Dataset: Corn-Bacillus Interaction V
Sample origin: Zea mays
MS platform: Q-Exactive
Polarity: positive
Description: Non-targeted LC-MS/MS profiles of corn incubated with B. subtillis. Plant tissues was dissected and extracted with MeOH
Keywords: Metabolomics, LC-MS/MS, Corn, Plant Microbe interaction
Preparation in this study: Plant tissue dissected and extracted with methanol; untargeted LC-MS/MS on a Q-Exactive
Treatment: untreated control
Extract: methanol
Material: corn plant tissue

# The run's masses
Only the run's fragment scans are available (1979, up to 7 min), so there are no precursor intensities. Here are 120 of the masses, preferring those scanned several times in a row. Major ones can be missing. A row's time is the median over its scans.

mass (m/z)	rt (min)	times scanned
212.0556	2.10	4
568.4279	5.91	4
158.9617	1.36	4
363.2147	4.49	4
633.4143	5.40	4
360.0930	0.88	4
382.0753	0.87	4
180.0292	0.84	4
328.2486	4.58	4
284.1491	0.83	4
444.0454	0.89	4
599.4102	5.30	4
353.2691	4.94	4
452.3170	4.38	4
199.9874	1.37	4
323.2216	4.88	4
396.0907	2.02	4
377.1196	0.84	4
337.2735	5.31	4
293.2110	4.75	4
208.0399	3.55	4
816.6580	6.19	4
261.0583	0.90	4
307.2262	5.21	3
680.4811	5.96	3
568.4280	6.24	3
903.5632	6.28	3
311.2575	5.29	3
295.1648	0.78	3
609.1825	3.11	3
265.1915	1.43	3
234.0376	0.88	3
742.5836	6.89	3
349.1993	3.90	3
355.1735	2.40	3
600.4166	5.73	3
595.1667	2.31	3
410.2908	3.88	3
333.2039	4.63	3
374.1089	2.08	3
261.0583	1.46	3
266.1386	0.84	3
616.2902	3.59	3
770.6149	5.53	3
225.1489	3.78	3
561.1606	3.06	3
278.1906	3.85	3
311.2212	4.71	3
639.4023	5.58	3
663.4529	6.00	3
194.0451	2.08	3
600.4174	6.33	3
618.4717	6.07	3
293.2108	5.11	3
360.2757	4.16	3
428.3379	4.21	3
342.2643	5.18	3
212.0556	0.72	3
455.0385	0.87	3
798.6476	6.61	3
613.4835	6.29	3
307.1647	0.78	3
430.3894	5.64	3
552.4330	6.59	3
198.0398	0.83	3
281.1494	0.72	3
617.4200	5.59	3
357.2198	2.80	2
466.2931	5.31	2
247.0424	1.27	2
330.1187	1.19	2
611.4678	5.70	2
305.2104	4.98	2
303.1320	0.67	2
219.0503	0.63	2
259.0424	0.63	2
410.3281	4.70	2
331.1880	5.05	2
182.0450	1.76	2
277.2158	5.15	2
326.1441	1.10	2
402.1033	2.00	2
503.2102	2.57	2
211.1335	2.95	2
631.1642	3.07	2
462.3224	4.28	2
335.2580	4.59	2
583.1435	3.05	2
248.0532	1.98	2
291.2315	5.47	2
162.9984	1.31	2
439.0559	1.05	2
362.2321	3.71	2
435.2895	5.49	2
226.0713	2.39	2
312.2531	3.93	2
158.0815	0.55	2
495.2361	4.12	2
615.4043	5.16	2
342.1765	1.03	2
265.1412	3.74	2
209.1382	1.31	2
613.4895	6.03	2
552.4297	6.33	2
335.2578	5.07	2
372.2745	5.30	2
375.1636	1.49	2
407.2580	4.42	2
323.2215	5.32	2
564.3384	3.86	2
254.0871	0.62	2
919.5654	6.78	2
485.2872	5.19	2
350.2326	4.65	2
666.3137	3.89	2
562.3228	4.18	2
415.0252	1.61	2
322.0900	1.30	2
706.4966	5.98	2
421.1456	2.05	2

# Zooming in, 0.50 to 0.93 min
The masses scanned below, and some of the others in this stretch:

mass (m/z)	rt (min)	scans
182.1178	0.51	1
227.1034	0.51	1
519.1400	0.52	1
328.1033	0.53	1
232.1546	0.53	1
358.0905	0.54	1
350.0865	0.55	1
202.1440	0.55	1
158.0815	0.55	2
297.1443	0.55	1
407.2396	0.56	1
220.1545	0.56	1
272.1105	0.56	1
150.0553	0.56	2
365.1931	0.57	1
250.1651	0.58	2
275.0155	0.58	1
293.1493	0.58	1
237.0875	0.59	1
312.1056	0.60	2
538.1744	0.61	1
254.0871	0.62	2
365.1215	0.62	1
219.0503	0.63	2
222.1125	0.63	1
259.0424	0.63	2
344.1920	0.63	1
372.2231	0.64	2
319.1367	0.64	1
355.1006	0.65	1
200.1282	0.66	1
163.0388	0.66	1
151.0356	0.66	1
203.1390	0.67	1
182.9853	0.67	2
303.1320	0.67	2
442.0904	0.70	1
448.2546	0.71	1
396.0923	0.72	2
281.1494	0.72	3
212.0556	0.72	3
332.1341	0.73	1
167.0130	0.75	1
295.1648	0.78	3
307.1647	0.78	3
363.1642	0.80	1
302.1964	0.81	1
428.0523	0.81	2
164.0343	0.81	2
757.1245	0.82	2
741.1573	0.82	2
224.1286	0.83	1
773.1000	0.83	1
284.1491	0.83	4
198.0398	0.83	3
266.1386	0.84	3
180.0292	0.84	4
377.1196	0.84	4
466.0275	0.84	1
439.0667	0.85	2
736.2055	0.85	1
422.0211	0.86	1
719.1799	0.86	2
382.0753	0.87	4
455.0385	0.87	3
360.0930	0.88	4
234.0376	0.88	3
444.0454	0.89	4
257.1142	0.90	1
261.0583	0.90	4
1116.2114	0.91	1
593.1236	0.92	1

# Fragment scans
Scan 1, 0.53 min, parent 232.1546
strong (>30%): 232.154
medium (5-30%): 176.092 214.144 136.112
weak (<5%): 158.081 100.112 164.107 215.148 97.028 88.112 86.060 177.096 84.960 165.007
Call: Composition C11H22NO4+; not identified further. Confidence 0.95.
Peak assignments:
  86.060 = C4H8NO+ (loss of C7H14O3)
  88.112 = C5H14N+ (loss of C6H8O4)
  97.028 = C5H5O2+
  100.112 = C6H14N+ (loss of C5H8O4)
  136.112 = C9H14N+
  158.081 = C7H12NO3+ (loss of C4H10O)
  164.107 = C10H14NO+
  176.092 = C7H14NO4+ (loss of C4H8)
  214.144 = C11H20NO3+ (loss of H2O)
  232.154 = precursor

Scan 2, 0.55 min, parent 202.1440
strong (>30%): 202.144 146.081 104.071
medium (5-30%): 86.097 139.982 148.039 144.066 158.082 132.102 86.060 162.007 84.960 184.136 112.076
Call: Composition C10H20NO3+; not identified further. Confidence 0.99.
Peak assignments:
  86.060 = C4H8NO+ (loss of C6H12O2)
  86.097 = C5H12N+ (loss of C5H8O3)
  104.071 = C4H10NO2+ (loss of C6H10O)
  112.076 = C6H10NO+ (loss of C4H10O2)
  132.102 = C6H14NO2+ (loss of C4H6O)
  144.066 = C6H10NO3+ (loss of C4H10)
  146.081 = C6H12NO3+ (loss of C4H8)
  158.082 = C7H12NO3+ (loss of C3H8)
  202.144 = precursor

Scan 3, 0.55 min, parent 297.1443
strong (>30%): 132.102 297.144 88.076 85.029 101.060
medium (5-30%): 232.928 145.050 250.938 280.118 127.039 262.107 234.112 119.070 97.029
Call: C14H21N2O5+; most likely C14H17NO5 as [M+NH4]+. No structure assigned. Confidence 0.75.
Peak assignments:
  85.029 = C4H5O2+
  88.076 = C4H10NO+
  97.029 = C5H5O2+
  101.060 = C5H9O2+ (loss of C9H12N2O3)
  119.070 = C5H11O3+ (loss of C9H10N2O2)
  127.039 = C6H7O3+ (loss of C8H14N2O2)
  132.102 = C6H14NO2+ (loss of C8H7NO3)
  145.050 = C6H9O4+ (loss of C8H12N2O)
  234.112 = C13H16NO3+ (loss of CH5NO2)
  262.107 = C14H16NO4+ (loss of H2O + NH3)
  280.118 = C14H18NO5+ (loss of NH3)
  297.144 = precursor

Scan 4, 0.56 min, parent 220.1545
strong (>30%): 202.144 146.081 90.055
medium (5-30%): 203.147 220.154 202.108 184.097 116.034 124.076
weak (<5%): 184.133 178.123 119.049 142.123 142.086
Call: C10H22NO4+; most likely C10H21NO4 as [M+H]+. No structure assigned. Confidence 0.97.
Peak assignments:
  90.055 = C3H8NO2+ (loss of C7H14O2)
  116.034 = C4H6NO3+
  124.076 = C7H10NO+
  146.081 = C6H12NO3+ (loss of C4H10O)
  202.144 = C10H20NO3+ (loss of H2O)
  220.154 = precursor

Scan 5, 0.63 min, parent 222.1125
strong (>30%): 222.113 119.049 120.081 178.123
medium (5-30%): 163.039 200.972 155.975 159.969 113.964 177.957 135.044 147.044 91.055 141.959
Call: C12H16NO3+; most likely C12H15NO3 as [M+H]+. No structure assigned. Confidence 0.92.
Peak assignments:
  91.055 = C7H7+ (loss of C5H9NO3)
  119.049 = C8H7O+ (loss of C4H9NO2)
  120.081 = C8H10N+ (loss of C4H6O3)
  135.044 = C8H7O2+ (loss of C4H9NO)
  147.044 = C9H7O2+ (loss of C3H9NO)
  163.039 = C9H7O3+ (loss of C3H9N)
  178.123 = C11H16NO+ (loss of CO2)
  222.113 = precursor

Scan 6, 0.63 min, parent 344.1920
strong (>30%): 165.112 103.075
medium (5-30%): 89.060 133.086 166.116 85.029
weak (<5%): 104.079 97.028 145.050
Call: C13H30NO9+; most likely C13H26O9 as [M+NH4]+. No structure assigned. Confidence 1.00. Class: Organooxygen compounds.
Candidates for C13H26O9 [M+NH4]+, with the chance of each:
  20% COCCOCCOCCOC1OC(CO)C(O)C(O)C1O (in silico)
  80% other
Peak assignments:
  85.029 = C4H5O2+
  89.060 = C4H9O2+
  103.075 = C5H11O2+
  133.086 = C6H13O3+
  165.112 = C7H17O4+ (loss of C6H13NO5)

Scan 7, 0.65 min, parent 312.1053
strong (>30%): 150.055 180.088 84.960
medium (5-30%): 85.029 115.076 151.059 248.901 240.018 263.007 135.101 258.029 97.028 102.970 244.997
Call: Tentative composition C14H18NO7+. Confidence 0.72.
Peak assignments:
  85.029 = C4H5O2+
  97.028 = C5H5O2+
  115.076 = C6H11O2+ (loss of C8H7NO5)
  150.055 = C8H8NO2+ (loss of C6H10O5)

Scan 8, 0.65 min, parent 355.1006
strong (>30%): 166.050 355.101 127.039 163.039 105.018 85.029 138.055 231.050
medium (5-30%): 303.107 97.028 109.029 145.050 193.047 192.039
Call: C14H20NaO9+; most likely C14H20O9 as [M+Na]+. No structure assigned. Confidence 0.88. Class: Organooxygen compounds. A better scan would help confirm this.
Candidates for C14H20O9 [M+Na]+, with the chance of each:
  8% Leonuriside A, COc1cc(O)cc(OC)c1OC1OC(CO)C(O)C(O)C1O
  5% Koaburaside, COc1cc(OC2OC(CO)C(O)C(O)C2O)cc(OC)c1O
  87% other
Peak assignments:
  85.029 = C4H5O2+
  97.028 = C5H5O2+
  105.018 = C3H5O4+
  109.029 = C6H5O2+
  127.039 = C6H7O3+
  145.050 = C6H9O4+
  163.039 = C9H7O3+
  192.039 = C8H9NaO4+•
  193.047 = C8H10NaO4+ (loss of C6H10O5)
  231.050 = C9H11O7+ (loss of C5H9NaO2)
  355.101 = precursor

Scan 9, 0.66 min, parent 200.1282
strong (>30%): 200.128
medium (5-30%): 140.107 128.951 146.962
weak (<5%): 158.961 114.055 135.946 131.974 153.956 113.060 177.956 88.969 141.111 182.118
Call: C10H18NO3+; most likely C10H17NO3 as [M+H]+. No structure assigned.

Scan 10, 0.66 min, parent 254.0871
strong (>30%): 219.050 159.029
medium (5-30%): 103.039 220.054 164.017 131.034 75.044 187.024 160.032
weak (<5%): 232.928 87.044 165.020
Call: C8H16NO8+; most likely C8H12O8 as [M+NH4]+. No structure assigned. Confidence 0.98.
Candidates for C8H12O8 [M+NH4]+, with the chance of each:
  13% COC(=O)C(O)C(O)(C(=O)OC)C(=O)OC (in silico)
  9% COC(=O)C(O)C(O)(CC(=O)O)C(=O)OC
  78% other
Peak assignments:
  75.044 = C3H7O2+ (loss of C5H9NO6)
  103.039 = C4H7O3+ (loss of C4H9NO5)
  131.034 = C5H7O4+ (loss of C3H9NO4)
  159.029 = C6H7O5+
  187.024 = C7H7O6+
  219.050 = C8H11O7+ (loss of H2O + NH3)

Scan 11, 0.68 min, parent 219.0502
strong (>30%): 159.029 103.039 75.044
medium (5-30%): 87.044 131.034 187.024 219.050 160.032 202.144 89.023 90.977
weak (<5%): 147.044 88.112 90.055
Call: Appears at about the same time as scan 10, and together they fit one molecule, C8H12O8, as [M+NH4]+ there and [M+H-H2O]+ here. That would make the ion C8H11O7+.
Peak assignments:
  75.044 = C3H7O2+ (loss of C5H4O5)
  87.044 = C4H7O2+ (loss of C4H4O5)
  89.023 = C3H5O3+ (loss of C5H6O4)
  103.039 = C4H7O3+ (loss of C4H4O4)
  131.034 = C5H7O4+ (loss of C3H4O3)
  159.029 = C6H7O5+ (loss of C2H4O2)
  187.024 = C7H7O6+ (loss of CH4O)
  219.050 = precursor

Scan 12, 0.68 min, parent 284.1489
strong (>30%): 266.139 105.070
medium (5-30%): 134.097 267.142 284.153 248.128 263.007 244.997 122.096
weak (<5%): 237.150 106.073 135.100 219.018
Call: C14H22NO5+; most likely C14H21NO5 as [M+H]+. No structure assigned. Confidence 0.99.
Candidates for C14H21NO5 [M+H]+, with the chance of each:
  14% 3,4,5,6-tetrahydroxy-2-(2-phenylethylamino)hexanal, O=CC(NCCc1ccccc1)C(O)C(O)C(O)CO
  5% OCC1OC(O)(CNCCc2ccccc2)C(O)C1O (in silico)
  5% OC1COC(O)(CNCCc2ccccc2)C(O)C1O (in silico)
  3% OCC1(O)OC(CNCCc2ccccc2)C(O)C1O
  73% other
Peak assignments:
  105.070 = C8H9+ (loss of C6H13NO5)
  122.096 = C8H12N+ (loss of C6H10O5)
  134.097 = C9H12N+ (loss of C5H10O5)
  248.128 = C14H18NO3+ (loss of 2 H2O)
  266.139 = C14H20NO4+ (loss of H2O)
  284.153 = precursor

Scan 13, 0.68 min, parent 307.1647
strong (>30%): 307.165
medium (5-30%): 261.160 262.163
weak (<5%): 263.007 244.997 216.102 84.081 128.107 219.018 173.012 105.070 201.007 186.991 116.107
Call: Reads as calcium adduct ion (CaC10H27N4O4+). Confidence 0.60.

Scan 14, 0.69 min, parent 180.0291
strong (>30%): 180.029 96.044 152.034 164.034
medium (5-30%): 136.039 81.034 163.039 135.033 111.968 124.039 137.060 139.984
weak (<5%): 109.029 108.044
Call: Composition C8H6NO4+; not identified further. Confidence 0.98.
Candidates, with the chance of each:
  9% 7-hydroxy-4H-1,4-benzoxazine-2,3-dione, O=c1[nH]c2ccc(O)cc2oc1=O as [M+H]+
  6% TRIBOA, O=C1C(O)Oc2cc(O)ccc2N1O as [M+H-H2O]+
  85% other
Peak assignments:
  81.034 = C5H5O+ (loss of C3HNO3)
  96.044 = C5H6NO+ (loss of C3O3)
  108.044 = C6H6NO+ (loss of C2O3)
  109.029 = C6H5O2+ (loss of C2HNO2)
  124.039 = C6H6NO2+ (loss of C2O2)
  136.039 = C7H6NO2+ (loss of CO2)
  152.034 = C7H6NO3+ (loss of CO)
  180.029 = precursor

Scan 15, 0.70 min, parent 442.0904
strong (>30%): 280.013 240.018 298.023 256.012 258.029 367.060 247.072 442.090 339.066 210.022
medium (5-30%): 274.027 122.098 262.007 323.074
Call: Losses from the precursor: C2H5NO2 to 367.060. No formula scored well. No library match.

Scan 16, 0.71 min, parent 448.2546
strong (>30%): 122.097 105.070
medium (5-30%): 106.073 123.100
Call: Low-mass fragments fit 122.097 C8H12N+, 105.070 C8H9+. No formula scored well. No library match.

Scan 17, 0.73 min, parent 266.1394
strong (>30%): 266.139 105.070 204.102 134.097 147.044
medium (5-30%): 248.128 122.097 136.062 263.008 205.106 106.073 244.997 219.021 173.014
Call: Elutes with scan 12, and the two masses fit one molecule, C14H21NO5, as [M+H]+ there and [M+H-H2O]+ here. That would make the ion C14H20NO4+.
Peak assignments:
  105.070 = C8H9+ (loss of C6H11NO4)
  122.097 = C8H12N+ (loss of C6H8O4)
  134.097 = C9H12N+ (loss of C5H8O4)
  147.044 = C9H7O2+ (loss of C5H13NO2)
  204.102 = C12H14NO2+ (loss of C2H6O2)
  248.128 = C14H18NO3+ (loss of H2O)
  266.139 = precursor

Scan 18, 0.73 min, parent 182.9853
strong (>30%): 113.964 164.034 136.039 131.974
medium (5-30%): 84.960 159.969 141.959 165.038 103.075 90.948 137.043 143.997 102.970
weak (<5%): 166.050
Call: Reads as inorganic or metal-containing ion. Confidence 0.80.

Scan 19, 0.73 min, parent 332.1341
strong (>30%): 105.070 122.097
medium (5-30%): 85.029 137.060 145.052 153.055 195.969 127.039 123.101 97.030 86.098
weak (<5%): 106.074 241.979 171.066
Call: Composition C14H22NO8+; not identified further. Confidence 0.98. Class: Organooxygen compounds. A better scan would help confirm this.
Peak assignments:
  85.029 = C4H5O2+
  105.070 = C8H9+
  127.039 = C6H7O3+
  137.060 = C8H9O2+ (loss of C6H13NO6)
  153.055 = C8H9O3+ (loss of C6H13NO5)
  171.066 = C8H11O4+ (loss of C6H11NO4)

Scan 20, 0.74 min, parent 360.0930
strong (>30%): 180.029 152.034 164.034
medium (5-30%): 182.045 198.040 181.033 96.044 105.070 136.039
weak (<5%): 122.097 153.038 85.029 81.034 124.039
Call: Tentatively TRIBOA-glucoside, O=C1C(OC2OC(CO)C(O)C(O)C2O)Oc2cc(O)ccc2N1O or a related isomer (C14H17NO10, [M+H]+). Confidence 0.54.
Peak assignments:
  85.029 = C4H5O2+
  96.044 = C5H6NO+
  105.070 = C8H9+
  122.097 = C8H12N+
  136.039 = C7H6NO2+
  152.034 = C7H6NO3+
  164.034 = C8H6NO3+ (loss of C6H12O7)
  180.029 = C8H6NO4+ (loss of C6H12O6)
  182.045 = C8H8NO4+ (loss of C6H10O6)
  198.040 = C8H8NO5+ (loss of C6H10O5)

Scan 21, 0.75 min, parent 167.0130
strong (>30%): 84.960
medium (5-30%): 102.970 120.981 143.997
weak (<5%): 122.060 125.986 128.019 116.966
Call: Reads as inorganic or metal-containing ion. Confidence 0.80.

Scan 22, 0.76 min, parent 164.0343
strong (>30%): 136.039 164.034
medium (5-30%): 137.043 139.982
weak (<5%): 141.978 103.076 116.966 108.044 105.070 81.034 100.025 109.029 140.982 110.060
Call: Composition C8H6NO3+; not identified further. Confidence 0.99.
Candidates for C8H5NO3 [M+H]+, with the chance of each:
  24% 6-hydroxy-1,3-benzoxazole-2-carbaldehyde, O=Cc1nc2ccc(O)cc2o1
  12% 5-hydroxy-1,3-benzoxazole-2-carbaldehyde, O=Cc1nc2cc(O)ccc2o1
  64% other
Peak assignments:
  136.039 = C7H6NO2+ (loss of CO)
  164.034 = precursor

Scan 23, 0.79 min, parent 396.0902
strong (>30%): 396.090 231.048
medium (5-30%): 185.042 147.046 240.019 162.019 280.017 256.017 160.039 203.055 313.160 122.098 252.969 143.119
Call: Tentatively DIMBOA + O-Hex, COc1ccc2c(c1)OC(OC1OC(CO)C(O)C(O)C1O)C(=O)N2O or a related isomer (C15H19NO10, [M+Na]+). A better scan would help confirm this. Confidence 0.58.
Peak assignments:
  122.098 = C8H12N+
  160.039 = C9H6NO2+
  185.042 = C6H10NaO5+
  203.055 = C8H11O6+ (loss of C7H8NNaO4)
  231.048 = C7H12NaO7+ (loss of C8H7NO3)
  396.090 = precursor

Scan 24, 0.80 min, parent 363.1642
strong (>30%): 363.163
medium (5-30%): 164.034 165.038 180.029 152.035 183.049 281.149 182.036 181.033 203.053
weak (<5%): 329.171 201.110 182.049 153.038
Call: Losses from the precursor: C6H10O5 to 201.110. No formula scored well. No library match.

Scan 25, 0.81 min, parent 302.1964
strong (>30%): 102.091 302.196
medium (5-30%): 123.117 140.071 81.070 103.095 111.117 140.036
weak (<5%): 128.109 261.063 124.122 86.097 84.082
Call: [M+H]+ of C15H27NO5; best candidate, uncertain: CC1(C)CC(OC(=O)CCC(=O)O)CC(C)(C)N1CCO. Confidence 0.64.
Candidates for C15H27NO5 [M+H]+, with the chance of each:
  64% CC1(C)CC(OC(=O)CCC(=O)O)CC(C)(C)N1CCO
  5% CC1(C)CC(O)CC(C)(C)N1CCOC(=O)CCC(=O)O
  4% CCON1C(C)(C)CC(OC(=O)CCC(=O)O)CC1(C)C
  3% CC(O)N1C(C)(C)CC(OC(=O)CCC(=O)O)CC1(C)C
  24% other
Peak assignments:
  81.070 = C6H9+
  102.091 = C5H12NO+
  111.117 = C8H15+ (loss of C7H13NO5)
  123.117 = C9H15+ (loss of C6H13NO5)
  140.071 = C7H10NO2+ (loss of C8H18O3)
  302.196 = precursor

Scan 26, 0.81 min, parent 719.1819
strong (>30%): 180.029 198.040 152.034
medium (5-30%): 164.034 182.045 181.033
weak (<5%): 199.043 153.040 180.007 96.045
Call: Appears at about the same time as scan 20, and together they fit one molecule, C14H17NO10, as [M+H]+ there and [2M+H]+ here. That would make the ion C28H35N2O20+.
Peak assignments:
  152.034 = C7H6NO3+
  164.034 = C8H6NO3+
  180.029 = C8H6NO4+
  182.045 = C8H8NO4+
  198.040 = C8H8NO5+

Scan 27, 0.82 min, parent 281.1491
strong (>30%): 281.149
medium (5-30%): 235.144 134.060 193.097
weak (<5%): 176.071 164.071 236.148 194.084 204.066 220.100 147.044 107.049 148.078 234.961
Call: Tentative composition C14H21N2O4+. Confidence 0.90. Class: Carboxylic acids and derivatives.
Candidates for C14H20N2O4 [M+H]+, with the chance of each:
  17% CCC(C)C(N=Cc1c(CO)cnc(C)c1O)C(=O)O
  3% Val-Tyr, CC(C)C(N)C(=O)NC(Cc1ccc(O)cc1)C(=O)O
  80% other
Peak assignments:
  107.049 = C7H7O+ (loss of C7H14N2O3)
  134.060 = C8H8NO+ (loss of C6H13NO3)
  147.044 = C9H7O2+ (loss of C5H14N2O2)
  164.071 = C9H10NO2+ (loss of C5H11NO2)
  176.071 = C10H10NO2+ (loss of C4H11NO2)
  193.097 = C10H13N2O2+ (loss of C4H8O2)
  194.084 = C13H10N2+•
  204.066 = C11H10NO3+
  235.144 = C13H19N2O2+ (loss of CH2O2)
  281.149 = precursor

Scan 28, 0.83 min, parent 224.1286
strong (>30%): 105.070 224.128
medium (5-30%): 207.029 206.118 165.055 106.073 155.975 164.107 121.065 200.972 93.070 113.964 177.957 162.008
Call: Composition C12H18NO3+; not identified further. Confidence 0.99.
Peak assignments:
  93.070 = C7H9+ (loss of C5H9NO3)
  105.070 = C8H9+ (loss of C4H9NO3)
  121.065 = C8H9O+ (loss of C4H9NO2)
  164.107 = C10H14NO+ (loss of C2H4O2)
  165.055 = C9H9O3+ (loss of C3H9N)
  206.118 = C12H16NO2+ (loss of H2O)
  224.128 = precursor

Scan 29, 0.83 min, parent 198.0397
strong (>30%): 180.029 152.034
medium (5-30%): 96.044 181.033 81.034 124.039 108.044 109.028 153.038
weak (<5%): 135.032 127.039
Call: Composition C8H8NO5+; not identified further. Confidence 1.00.
Peak assignments:
  81.034 = C5H5O+ (loss of C3H3NO4)
  96.044 = C5H6NO+ (loss of C3H2O4)
  108.044 = C6H6NO+ (loss of C2H2O4)
  109.028 = C6H5O2+ (loss of C2H3NO3)
  124.039 = C6H6NO2+ (loss of C2H2O3)
  152.034 = C7H6NO3+ (loss of CH2O2)
  180.029 = C8H6NO4+ (loss of H2O)

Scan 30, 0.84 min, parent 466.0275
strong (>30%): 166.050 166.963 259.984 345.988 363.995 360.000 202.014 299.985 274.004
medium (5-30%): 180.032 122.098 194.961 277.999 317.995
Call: No formula scored well. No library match.

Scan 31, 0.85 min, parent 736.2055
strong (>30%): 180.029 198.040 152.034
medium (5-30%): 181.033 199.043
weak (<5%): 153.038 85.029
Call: Comes out with scan 20, and the two masses fit one molecule, C14H17NO10, as [M+H]+ there and [2M+NH4]+ here. That would make the ion C28H38N3O20+.
Peak assignments:
  152.034 = C7H6NO3+
  180.029 = C8H6NO4+
  198.040 = C8H8NO5+

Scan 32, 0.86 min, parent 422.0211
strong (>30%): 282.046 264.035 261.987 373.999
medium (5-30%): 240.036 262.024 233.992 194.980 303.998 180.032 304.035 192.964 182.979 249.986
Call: Reads as metal adduct ion. Confidence 0.63.

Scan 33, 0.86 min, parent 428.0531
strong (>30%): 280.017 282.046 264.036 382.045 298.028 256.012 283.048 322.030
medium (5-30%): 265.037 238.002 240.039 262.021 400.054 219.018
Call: Ranked ion formulas (unconfirmed): C12H19N3O10PS+ 0.15. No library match.

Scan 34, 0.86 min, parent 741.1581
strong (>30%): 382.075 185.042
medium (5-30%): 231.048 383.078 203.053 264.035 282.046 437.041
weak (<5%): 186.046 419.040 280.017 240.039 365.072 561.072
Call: Elutes with scan 20, and the two masses fit one molecule, C14H17NO10, as [M+H]+ there and [2M+Na]+ here. That would make the ion C28H34N2NaO20+.
Peak assignments:
  185.042 = C6H10NaO5+
  203.053 = C6H12NaO6+
  231.048 = C7H12NaO7+
  264.035 = C8H10NO9+
  282.046 = C8H12NO10+

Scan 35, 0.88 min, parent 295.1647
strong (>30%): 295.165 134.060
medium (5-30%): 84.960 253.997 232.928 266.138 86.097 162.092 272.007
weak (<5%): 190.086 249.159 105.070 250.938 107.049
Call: Tentative composition C15H23N2O4+. A better scan would help confirm this. Confidence 0.68.
Peak assignments:
  86.097 = C5H12N+
  105.070 = C8H9+ (loss of C7H14N2O4)
  107.049 = C7H7O+ (loss of C8H16N2O3)
  134.060 = C8H8NO+ (loss of C7H15NO3)
  162.092 = C10H12NO+ (loss of C5H11NO3)
  190.086 = C11H12NO2+ (loss of C4H11NO2)
  249.159 = C14H21N2O2+ (loss of CH2O2)
  266.138 = C14H20NO4+ (loss of CH3N)
  295.165 = precursor

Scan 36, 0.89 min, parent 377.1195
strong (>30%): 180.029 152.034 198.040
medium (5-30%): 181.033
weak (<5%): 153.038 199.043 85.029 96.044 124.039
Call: Comes out with scan 20, and the two masses fit one molecule, C14H17NO10, as [M+H]+ there and [M+NH4]+ here. The ion is then C14H21N2O10+.
Peak assignments:
  85.029 = C4H5O2+
  124.039 = C6H6NO2+
  152.034 = C7H6NO3+
  180.029 = C8H6NO4+ (loss of C6H15NO6)
  198.040 = C8H8NO5+ (loss of C6H13NO5)

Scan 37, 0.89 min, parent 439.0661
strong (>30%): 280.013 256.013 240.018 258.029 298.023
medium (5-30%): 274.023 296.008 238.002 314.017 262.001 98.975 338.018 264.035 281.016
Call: Reads as iron adduct ion (FeC16H24O9Na+). Confidence 0.65.

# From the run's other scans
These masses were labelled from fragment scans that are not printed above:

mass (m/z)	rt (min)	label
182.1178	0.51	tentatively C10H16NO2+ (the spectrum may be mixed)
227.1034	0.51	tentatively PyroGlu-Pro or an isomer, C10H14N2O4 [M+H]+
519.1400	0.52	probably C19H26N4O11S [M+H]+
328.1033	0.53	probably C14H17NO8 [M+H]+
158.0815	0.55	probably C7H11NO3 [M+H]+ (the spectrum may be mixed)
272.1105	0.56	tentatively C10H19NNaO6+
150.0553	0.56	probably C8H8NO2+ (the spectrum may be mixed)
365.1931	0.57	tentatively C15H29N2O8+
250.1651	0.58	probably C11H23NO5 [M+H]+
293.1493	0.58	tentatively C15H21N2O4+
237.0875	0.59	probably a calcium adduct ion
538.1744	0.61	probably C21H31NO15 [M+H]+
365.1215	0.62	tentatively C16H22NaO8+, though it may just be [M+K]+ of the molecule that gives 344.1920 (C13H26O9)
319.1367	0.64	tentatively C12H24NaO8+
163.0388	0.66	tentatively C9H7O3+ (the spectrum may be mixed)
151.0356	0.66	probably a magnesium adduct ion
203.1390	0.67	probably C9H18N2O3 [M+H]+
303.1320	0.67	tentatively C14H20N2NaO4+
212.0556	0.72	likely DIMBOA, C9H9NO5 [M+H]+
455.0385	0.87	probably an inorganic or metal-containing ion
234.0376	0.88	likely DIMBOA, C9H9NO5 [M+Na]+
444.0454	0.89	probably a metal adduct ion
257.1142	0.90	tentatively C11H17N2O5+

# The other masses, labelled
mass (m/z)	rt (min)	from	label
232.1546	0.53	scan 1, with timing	probably [M+H-H2O]+ of the molecule that gives 250.1651 (C11H23NO5)
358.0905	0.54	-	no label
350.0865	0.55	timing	probably [M+Na]+ of the molecule that gives 328.1033 (C14H17NO8)
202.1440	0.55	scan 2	C10H20NO3+
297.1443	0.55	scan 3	probably C14H17NO5 [M+NH4]+
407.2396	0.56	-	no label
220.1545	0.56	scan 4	probably C10H21NO4 [M+H]+
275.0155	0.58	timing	probably [M+K]+ of the molecule that gives 254.0871 (C8H12O8)
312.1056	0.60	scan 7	tentatively C14H18NO7+
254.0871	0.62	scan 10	probably C8H12O8 [M+NH4]+
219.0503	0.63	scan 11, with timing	probably [M+H-H2O]+ of the molecule that gives 254.0871 (C8H12O8)
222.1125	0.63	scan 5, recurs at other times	probably C12H15NO3 [M+H]+ (perhaps background, or a peak's tail)
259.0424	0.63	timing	probably [M+Na]+ of the molecule that gives 254.0871 (C8H12O8)
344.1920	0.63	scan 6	probably C13H26O9 [M+NH4]+
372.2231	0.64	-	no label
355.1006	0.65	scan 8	probably C14H20O9 [M+Na]+
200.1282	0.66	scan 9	probably C10H17NO3 [M+H]+
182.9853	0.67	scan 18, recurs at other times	probably an inorganic or metal-containing ion (perhaps background, or a peak's tail)
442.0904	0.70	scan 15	no label
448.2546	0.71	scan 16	no label
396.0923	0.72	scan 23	tentatively DIMBOA + O-Hex or an isomer, C15H19NO10 [M+Na]+
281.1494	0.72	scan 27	tentatively C14H21N2O4+
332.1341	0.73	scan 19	probably C14H22NO8+
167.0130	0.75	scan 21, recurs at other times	probably an inorganic or metal-containing ion (perhaps background, or a peak's tail)
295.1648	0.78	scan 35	tentatively C15H23N2O4+
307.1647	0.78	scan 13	probably a calcium adduct ion
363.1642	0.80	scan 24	no label
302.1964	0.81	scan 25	tentatively CC1(C)CC(OC(=O)CCC(=O)O)CC(C)(C)N1CCO, C15H27NO5 [M+H]+, usually a lab contaminant
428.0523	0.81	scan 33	no label
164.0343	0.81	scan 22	C8H6NO3+
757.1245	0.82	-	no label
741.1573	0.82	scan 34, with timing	probably [2M+Na]+ of the molecule that gives 360.0930 (tentatively TRIBOA-glucoside or an isomer)
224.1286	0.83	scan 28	C12H18NO3+
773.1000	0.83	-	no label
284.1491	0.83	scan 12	probably C14H21NO5 [M+H]+
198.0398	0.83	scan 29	C8H8NO5+
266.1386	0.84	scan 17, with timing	probably [M+H-H2O]+ of the molecule that gives 284.1491 (C14H21NO5)
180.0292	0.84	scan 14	C8H6NO4+
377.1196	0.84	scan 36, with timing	probably [M+NH4]+ of the molecule that gives 360.0930 (tentatively TRIBOA-glucoside or an isomer)
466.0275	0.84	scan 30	no label
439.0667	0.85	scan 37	probably an iron adduct ion
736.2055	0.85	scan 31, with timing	probably [2M+NH4]+ of the molecule that gives 360.0930 (tentatively TRIBOA-glucoside or an isomer)
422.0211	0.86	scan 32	probably a metal adduct ion
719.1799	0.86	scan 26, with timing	probably [2M+H]+ of the molecule that gives 360.0930 (tentatively TRIBOA-glucoside or an isomer)
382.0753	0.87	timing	probably [M+Na]+ of the molecule that gives 360.0930 (tentatively TRIBOA-glucoside or an isomer)
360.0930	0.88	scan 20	tentatively TRIBOA-glucoside or an isomer, C14H17NO10 [M+H]+
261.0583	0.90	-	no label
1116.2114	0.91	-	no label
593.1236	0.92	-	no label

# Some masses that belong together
- At 0.53 min, 2 masses probably come from one molecule, C14H17NO8: 328.1033 [M+H]+ and 350.0865 [M+Na]+.
- At 0.58 min, 2 masses probably come from one molecule, C11H23NO5: 250.1651 [M+H]+ and 232.1546 [M+H-H2O]+.
- At 0.62 min, 4 masses probably come from one molecule, C8H12O8: 254.0871 [M+NH4]+, 259.0424 [M+Na]+, 275.0155 [M+K]+ and 219.0503 [M+H-H2O]+.
- At 0.83 min, 2 masses probably come from one molecule, C14H21NO5: 284.1491 [M+H]+ and 266.1386 [M+H-H2O]+.
- At 0.88 min, 6 masses probably come from one molecule, tentatively TRIBOA-glucoside or an isomer (C14H17NO10): 360.0930 [M+H]+, 382.0753 [M+Na]+, 377.1196 [M+NH4]+, 719.1799 [2M+H]+, 741.1573 [2M+Na]+ and 736.2055 [2M+NH4]+.